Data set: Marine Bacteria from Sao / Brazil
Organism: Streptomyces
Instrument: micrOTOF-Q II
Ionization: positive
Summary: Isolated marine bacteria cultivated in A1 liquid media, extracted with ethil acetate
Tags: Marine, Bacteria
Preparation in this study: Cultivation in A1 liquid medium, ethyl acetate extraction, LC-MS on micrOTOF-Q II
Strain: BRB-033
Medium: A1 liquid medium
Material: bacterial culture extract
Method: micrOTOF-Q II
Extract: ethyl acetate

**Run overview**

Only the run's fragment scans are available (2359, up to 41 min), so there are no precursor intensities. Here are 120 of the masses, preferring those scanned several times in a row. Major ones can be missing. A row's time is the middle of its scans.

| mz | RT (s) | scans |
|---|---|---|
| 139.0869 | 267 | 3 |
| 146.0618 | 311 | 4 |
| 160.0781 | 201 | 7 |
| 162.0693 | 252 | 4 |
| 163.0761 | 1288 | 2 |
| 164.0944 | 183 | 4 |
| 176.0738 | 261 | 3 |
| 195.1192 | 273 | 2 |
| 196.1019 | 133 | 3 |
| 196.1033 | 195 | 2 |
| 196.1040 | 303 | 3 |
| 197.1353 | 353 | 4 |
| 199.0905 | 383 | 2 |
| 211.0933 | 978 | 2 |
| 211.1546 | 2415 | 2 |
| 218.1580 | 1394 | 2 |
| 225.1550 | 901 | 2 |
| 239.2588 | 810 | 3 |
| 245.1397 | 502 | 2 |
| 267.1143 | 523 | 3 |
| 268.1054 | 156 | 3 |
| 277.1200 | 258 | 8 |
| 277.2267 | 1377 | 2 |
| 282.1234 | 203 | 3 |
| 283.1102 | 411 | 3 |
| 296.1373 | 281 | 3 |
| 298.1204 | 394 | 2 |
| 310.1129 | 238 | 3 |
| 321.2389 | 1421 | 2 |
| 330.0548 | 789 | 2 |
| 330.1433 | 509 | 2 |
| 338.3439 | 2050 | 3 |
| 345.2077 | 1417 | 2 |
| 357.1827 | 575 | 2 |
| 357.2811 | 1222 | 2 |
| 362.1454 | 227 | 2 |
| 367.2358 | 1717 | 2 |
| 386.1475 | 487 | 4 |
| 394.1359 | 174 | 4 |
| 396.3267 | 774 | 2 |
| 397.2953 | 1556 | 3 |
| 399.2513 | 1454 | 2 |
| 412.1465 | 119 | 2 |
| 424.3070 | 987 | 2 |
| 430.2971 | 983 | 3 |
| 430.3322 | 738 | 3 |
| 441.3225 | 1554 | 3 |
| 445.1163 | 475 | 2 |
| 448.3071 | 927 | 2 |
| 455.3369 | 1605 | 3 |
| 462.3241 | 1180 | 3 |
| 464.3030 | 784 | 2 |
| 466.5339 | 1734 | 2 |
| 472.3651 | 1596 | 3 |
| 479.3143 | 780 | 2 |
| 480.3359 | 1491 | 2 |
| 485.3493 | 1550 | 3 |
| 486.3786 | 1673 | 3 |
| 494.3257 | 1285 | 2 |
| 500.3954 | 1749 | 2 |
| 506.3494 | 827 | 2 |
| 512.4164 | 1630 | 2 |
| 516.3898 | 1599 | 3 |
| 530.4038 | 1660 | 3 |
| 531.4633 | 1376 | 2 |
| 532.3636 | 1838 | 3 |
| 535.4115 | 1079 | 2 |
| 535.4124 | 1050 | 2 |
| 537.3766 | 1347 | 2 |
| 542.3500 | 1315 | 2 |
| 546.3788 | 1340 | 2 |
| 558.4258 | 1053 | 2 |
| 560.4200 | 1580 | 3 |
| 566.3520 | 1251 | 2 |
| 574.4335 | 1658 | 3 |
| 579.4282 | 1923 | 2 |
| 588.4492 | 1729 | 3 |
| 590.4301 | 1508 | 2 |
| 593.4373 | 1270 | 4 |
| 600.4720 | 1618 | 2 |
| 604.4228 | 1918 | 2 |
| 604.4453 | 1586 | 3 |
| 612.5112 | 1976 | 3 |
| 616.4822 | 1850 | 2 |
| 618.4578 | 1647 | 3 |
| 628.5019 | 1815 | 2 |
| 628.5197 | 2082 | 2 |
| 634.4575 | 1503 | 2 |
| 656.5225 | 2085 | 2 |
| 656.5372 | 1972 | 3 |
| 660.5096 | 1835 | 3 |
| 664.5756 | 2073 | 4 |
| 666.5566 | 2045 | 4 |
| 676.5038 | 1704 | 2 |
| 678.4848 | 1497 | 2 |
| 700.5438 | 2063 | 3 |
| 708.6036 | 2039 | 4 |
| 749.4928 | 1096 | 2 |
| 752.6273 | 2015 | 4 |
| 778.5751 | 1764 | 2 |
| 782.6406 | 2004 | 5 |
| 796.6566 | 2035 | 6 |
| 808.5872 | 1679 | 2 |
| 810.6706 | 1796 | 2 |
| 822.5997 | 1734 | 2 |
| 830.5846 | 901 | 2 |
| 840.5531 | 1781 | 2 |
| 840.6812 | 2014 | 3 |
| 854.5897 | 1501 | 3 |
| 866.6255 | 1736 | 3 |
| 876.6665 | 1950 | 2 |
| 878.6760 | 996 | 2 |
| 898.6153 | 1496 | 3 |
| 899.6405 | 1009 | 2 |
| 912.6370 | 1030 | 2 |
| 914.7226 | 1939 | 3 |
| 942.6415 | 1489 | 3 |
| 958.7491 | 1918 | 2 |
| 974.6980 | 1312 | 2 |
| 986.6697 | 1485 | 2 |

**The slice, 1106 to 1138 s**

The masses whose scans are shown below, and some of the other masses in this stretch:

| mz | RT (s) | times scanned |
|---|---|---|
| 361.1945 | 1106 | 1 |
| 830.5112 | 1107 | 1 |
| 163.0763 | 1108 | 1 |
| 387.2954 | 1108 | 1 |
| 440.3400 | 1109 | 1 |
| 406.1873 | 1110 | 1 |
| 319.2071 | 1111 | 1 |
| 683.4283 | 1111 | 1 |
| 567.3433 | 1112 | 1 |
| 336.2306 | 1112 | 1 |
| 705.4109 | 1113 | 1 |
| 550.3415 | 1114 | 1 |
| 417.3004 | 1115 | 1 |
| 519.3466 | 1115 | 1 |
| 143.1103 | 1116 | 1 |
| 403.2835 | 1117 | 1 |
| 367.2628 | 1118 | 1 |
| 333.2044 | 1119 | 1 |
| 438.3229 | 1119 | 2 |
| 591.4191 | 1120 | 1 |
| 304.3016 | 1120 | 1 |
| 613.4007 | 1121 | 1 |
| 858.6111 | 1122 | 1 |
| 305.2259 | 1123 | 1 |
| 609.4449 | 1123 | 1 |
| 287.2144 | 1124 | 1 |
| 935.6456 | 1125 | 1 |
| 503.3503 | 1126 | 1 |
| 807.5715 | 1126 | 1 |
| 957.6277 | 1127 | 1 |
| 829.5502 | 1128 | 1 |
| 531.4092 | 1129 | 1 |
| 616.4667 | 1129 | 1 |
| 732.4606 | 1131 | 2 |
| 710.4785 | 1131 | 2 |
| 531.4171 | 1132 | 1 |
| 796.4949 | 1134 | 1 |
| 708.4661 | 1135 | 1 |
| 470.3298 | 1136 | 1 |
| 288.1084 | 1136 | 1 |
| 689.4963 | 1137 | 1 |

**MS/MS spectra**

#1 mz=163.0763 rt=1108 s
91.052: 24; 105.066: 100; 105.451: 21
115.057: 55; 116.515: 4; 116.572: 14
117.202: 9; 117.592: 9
Tentative composition C10H11O2+. Much of the strong signal is not assigned to this ion.

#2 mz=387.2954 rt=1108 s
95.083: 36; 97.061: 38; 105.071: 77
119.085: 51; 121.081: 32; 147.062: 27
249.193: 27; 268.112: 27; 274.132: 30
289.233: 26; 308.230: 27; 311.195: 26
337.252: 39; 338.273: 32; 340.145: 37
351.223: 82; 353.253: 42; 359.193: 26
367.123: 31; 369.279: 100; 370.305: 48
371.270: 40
Mass differences fit H2O to 369.279.

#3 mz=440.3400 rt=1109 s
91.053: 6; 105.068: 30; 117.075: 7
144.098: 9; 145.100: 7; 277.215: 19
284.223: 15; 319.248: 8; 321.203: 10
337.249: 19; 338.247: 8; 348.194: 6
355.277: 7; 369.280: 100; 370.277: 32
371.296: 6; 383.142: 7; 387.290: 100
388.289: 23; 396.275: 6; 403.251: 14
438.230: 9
C25H46NO5+; most likely C25H42O5 as [M+NH4]+. No structure assigned. Class: Steroids and steroid derivatives.
Chance of each structure for C25H42O5 [M+NH4]+:
14% CC(CCC(=O)O)C1CCC2C1(C)C(O)CC1C3(C)CCC(O)CC3CC(O)C12C
11% CC(CC(C)C1CCC2C3C(O)CC4CC(O)CCC4(C)C3CC(O)C12C)C(=O)O
10% 7-Methyl-cholic acid, CC(CCC(=O)O)C1CCC2C3C(CC(O)C12C)C1(C)CCC(O)CC1CC3(C)O
9% Homocholic acid, CC(CCCC(=O)O)C1CCC2C3C(O)CC4CC(O)CCC4(C)C3CC(O)C12C
4% Cholic Acid, Methyl Ester, COC(=O)CCC(C)C1CCC2C3C(O)CC4CC(O)CCC4(C)C3CC(O)C12C
52% none of these
Annotated peaks:
91.053 C7H7+
105.068 C8H9+
145.100 C11H13+
277.215 C18H29O2+
284.223 C16H30NO3+
319.248 C17H35O5+
337.249 C24H33O+
338.247 C23H32NO+
369.280 C25H37O2+
387.290 C25H39O3+ (2 H2O + NH3 lost)
396.275 C22H38NO5+ (C3H8 lost)

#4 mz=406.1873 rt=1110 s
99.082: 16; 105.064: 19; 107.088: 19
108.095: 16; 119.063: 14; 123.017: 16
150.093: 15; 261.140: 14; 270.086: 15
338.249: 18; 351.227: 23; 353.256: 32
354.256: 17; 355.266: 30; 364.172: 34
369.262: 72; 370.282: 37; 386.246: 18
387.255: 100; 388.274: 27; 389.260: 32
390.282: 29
Mass differences fit C2H2O to 364.172. Fragments with one fitting formula: 105.064 C3H9N2O2+.

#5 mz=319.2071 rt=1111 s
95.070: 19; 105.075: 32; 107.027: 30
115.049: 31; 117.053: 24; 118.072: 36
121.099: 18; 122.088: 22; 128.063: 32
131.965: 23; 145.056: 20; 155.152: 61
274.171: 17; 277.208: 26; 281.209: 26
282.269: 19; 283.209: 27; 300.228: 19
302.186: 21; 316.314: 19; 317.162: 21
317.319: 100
Fragments with one fitting formula: 155.152 C9H19N2+, 117.053 C5H9O3+.

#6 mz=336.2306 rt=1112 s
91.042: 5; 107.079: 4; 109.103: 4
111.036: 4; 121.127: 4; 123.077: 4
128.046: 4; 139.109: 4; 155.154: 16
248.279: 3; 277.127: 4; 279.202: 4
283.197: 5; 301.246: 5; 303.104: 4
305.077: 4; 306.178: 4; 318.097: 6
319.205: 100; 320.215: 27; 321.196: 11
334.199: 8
Candidate ion formulas, none certain: C23H30NO+, score 0.48. Fragments with one fitting formula: 155.154 C9H19N2+.

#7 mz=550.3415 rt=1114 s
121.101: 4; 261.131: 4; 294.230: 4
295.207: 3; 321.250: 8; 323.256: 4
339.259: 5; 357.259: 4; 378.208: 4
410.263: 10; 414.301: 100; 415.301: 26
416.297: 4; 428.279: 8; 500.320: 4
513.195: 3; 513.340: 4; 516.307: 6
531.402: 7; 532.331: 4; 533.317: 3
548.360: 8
Candidate ion formulas, none certain: C27H52NO8S+, score 0.57. Top candidate: [M+H]+ of C27H51NO8S. If C27H52NO8S+: fragments: 532.331 C27H50NO7S+, 415.301 C23H43O6+.

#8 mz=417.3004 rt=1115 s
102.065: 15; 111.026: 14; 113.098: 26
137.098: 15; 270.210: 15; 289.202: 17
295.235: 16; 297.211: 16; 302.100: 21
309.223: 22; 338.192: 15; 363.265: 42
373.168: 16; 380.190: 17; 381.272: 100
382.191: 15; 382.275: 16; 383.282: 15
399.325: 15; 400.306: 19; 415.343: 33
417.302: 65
Mass differences fit 3 H2O to 363.265.

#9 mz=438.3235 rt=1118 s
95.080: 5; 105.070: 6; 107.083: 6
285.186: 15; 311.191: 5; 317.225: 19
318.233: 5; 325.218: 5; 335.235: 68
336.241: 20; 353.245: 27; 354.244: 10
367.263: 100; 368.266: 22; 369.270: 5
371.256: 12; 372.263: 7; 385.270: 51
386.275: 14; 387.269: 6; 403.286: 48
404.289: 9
C25H44NO5+; most likely C25H40O5 as [M+NH4]+. No structure assigned.
Chance of each structure for C25H40O5 [M+NH4]+:
43% COC(=O)CCC(C)C1CCC2C3C(=O)CC4CC(O)CCC4(C)C3CC(O)C12C
57% none of these
Annotated peaks:
105.070 C8H9+
107.083 C8H11+
325.218 C22H29O2+
335.235 C24H31O+
353.245 C24H33O2+
354.244 C23H32NO2+
367.263 C25H35O2+
371.256 C24H35O3+
385.270 C25H37O3+ (2 H2O + NH3 lost)
403.286 C25H39O4+ (H2O + NH3 lost)

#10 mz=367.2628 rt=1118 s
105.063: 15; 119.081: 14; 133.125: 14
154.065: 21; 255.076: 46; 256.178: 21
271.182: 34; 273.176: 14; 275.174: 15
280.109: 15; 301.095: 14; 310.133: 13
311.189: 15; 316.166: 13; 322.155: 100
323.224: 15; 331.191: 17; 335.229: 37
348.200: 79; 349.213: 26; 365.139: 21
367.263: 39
Tentative composition C25H35O2+. Possibly formed in the source. Much of the strong signal is not assigned to this ion.

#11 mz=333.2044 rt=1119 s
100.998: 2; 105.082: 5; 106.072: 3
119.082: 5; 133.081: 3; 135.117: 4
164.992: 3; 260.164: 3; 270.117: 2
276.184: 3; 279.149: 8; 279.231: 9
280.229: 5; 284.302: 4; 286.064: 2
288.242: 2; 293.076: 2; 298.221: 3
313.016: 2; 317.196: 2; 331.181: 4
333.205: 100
Fragments with one fitting formula: 135.117 C10H15+.

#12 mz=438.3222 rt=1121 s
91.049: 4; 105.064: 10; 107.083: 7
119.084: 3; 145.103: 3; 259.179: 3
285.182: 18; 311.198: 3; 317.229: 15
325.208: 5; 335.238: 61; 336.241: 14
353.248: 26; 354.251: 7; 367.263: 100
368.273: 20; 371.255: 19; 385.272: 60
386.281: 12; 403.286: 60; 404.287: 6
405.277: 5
C25H44NO5+; most likely C25H40O5 as [M+NH4]+. No structure assigned. Class: Steroids and steroid derivatives.
Chance of each structure for C25H40O5 [M+NH4]+:
43% COC(=O)CCC(C)C1CCC2C3C(=O)CC4CC(O)CCC4(C)C3CC(O)C12C
57% none of these
Annotated peaks:
317.229 C17H33O5+
335.238 C24H31O+
353.248 C24H33O2+
367.263 C25H35O2+
371.255 C24H35O3+
385.272 C25H37O3+ (2 H2O + NH3 lost)
403.286 C25H39O4+ (H2O + NH3 lost)

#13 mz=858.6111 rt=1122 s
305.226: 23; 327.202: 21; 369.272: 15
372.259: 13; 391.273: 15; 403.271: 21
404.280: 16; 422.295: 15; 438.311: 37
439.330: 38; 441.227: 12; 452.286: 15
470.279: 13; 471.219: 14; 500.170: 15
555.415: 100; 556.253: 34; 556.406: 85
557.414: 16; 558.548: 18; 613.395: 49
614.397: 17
C50H84NO10+; most likely C25H40O5 as [2M+NH4]+. No structure assigned. Class: Steroids and steroid derivatives. Another ion of the same compound would help confirm this.
Annotated peaks:
305.226 C23H29+
404.280 C24H38NO4+
439.330 C33H43+
441.227 C26H33O6+
452.286 C21H42NO9+
470.279 C35H36N+
556.406 C27H58NO10+
557.414 C35H57O5+
558.548 C34H72NO4+
613.395 C33H57O10+

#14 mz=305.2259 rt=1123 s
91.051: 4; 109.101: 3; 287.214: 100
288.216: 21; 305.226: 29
Candidate ion formulas, none certain: C16H34O3P+, score 0.75; C15H33N2O2S+, score 0.08. Top candidate: [M+H]+ of C16H33O3P. Mass differences fit H2O to 287.214.

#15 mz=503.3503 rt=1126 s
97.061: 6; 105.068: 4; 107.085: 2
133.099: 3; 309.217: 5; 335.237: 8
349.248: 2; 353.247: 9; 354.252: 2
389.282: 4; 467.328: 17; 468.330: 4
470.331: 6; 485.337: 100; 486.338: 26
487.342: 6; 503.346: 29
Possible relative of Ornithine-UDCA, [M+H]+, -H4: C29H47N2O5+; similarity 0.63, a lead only. Mass differences fit H2O to 485.337, 2 H2O to 467.328.

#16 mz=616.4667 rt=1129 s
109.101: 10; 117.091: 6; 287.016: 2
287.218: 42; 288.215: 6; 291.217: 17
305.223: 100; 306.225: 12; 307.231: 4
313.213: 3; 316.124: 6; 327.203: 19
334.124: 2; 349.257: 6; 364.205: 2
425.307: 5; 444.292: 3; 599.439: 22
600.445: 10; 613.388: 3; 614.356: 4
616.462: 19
Candidate ion formulas, none certain: C36H62N3O5+, score 0.22. Mass differences fit NH3 to 599.439.

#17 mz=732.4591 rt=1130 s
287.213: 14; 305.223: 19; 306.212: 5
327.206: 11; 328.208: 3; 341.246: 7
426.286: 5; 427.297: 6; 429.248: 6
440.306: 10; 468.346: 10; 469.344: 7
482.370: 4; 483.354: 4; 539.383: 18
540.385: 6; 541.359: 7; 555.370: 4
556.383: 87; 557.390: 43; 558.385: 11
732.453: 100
Candidate ion formulas, none certain: C41H67NO8P+, score 0.13.

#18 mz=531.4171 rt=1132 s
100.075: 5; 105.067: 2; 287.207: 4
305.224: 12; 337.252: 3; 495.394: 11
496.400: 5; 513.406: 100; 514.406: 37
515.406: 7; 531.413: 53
Candidate ion formulas, none certain: C32H55N2O4+, score 0.68. Top candidate: [M+H]+ of C32H54N2O4. If C32H55N2O4+: fragments: 513.406 C32H53N2O3+, 495.394 C32H51N2O2+, 305.224 C18H29N2O2+, 100.075 C5H10NO+. Mass differences fit 2 H2O to 495.394.

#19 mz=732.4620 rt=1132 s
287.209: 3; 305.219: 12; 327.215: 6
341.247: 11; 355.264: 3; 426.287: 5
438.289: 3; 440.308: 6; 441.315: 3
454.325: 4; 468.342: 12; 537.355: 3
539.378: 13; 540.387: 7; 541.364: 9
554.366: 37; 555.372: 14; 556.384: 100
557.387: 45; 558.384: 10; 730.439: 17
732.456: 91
Candidate ion formulas, none certain: C41H67NO8P+, score 0.29.

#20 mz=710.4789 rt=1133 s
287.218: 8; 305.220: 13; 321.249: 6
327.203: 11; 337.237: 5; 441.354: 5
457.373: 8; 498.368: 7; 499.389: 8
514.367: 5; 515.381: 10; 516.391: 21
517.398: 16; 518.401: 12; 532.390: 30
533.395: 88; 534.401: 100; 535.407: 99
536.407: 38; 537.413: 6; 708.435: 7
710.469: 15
Candidate ion formulas, none certain: C39H69NO8P+, score 0.28.

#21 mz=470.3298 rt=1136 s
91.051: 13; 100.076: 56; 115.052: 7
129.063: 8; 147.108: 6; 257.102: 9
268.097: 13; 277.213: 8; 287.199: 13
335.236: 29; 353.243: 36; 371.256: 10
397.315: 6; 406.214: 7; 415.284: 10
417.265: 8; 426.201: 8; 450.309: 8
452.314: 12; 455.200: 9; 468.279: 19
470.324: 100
Mass differences fit H2O to 452.314.

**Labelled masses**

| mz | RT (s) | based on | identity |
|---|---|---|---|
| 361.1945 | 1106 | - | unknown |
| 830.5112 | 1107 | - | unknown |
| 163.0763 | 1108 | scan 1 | tentatively C10H11O2+ (the spectrum may be mixed) |
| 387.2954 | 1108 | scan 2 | unknown |
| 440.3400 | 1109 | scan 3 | probably C25H42O5 [M+NH4]+ |
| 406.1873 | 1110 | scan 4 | unknown |
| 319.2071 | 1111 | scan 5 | unknown |
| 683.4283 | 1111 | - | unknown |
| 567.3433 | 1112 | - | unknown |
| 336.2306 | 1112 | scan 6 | unknown |
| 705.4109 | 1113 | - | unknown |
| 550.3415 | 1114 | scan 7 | unknown |
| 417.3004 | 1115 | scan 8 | unknown |
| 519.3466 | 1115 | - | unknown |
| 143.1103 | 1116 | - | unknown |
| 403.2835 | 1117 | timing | probably [M+H-H2O]+ of the molecule that gives 438.3229 (C25H40O5) |
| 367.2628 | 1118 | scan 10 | tentatively C25H35O2+ (the spectrum may be mixed) |
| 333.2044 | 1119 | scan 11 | unknown |
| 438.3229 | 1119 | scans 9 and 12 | probably C25H40O5 [M+NH4]+ |
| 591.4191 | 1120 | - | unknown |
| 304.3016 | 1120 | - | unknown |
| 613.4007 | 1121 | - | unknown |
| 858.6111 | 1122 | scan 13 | probably C25H40O5 [2M+NH4]+ |
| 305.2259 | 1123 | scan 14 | unknown |
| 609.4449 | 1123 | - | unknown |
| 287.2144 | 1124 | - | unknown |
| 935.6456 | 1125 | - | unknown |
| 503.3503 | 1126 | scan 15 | unknown |
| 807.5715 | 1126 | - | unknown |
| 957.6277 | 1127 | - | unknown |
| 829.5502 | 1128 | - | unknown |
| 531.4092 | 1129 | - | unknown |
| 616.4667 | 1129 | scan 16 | unknown |
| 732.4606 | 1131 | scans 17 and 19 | unknown |
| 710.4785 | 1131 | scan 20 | unknown |
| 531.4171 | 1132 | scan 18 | unknown |
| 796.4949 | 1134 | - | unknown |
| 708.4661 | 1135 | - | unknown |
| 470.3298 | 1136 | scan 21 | unknown |
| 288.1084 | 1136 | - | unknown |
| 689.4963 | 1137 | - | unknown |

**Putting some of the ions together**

- At 1119 s, 2 masses probably come from one molecule, C25H40O5: 438.3229 [M+NH4]+ and 403.2835 [M+H-H2O]+.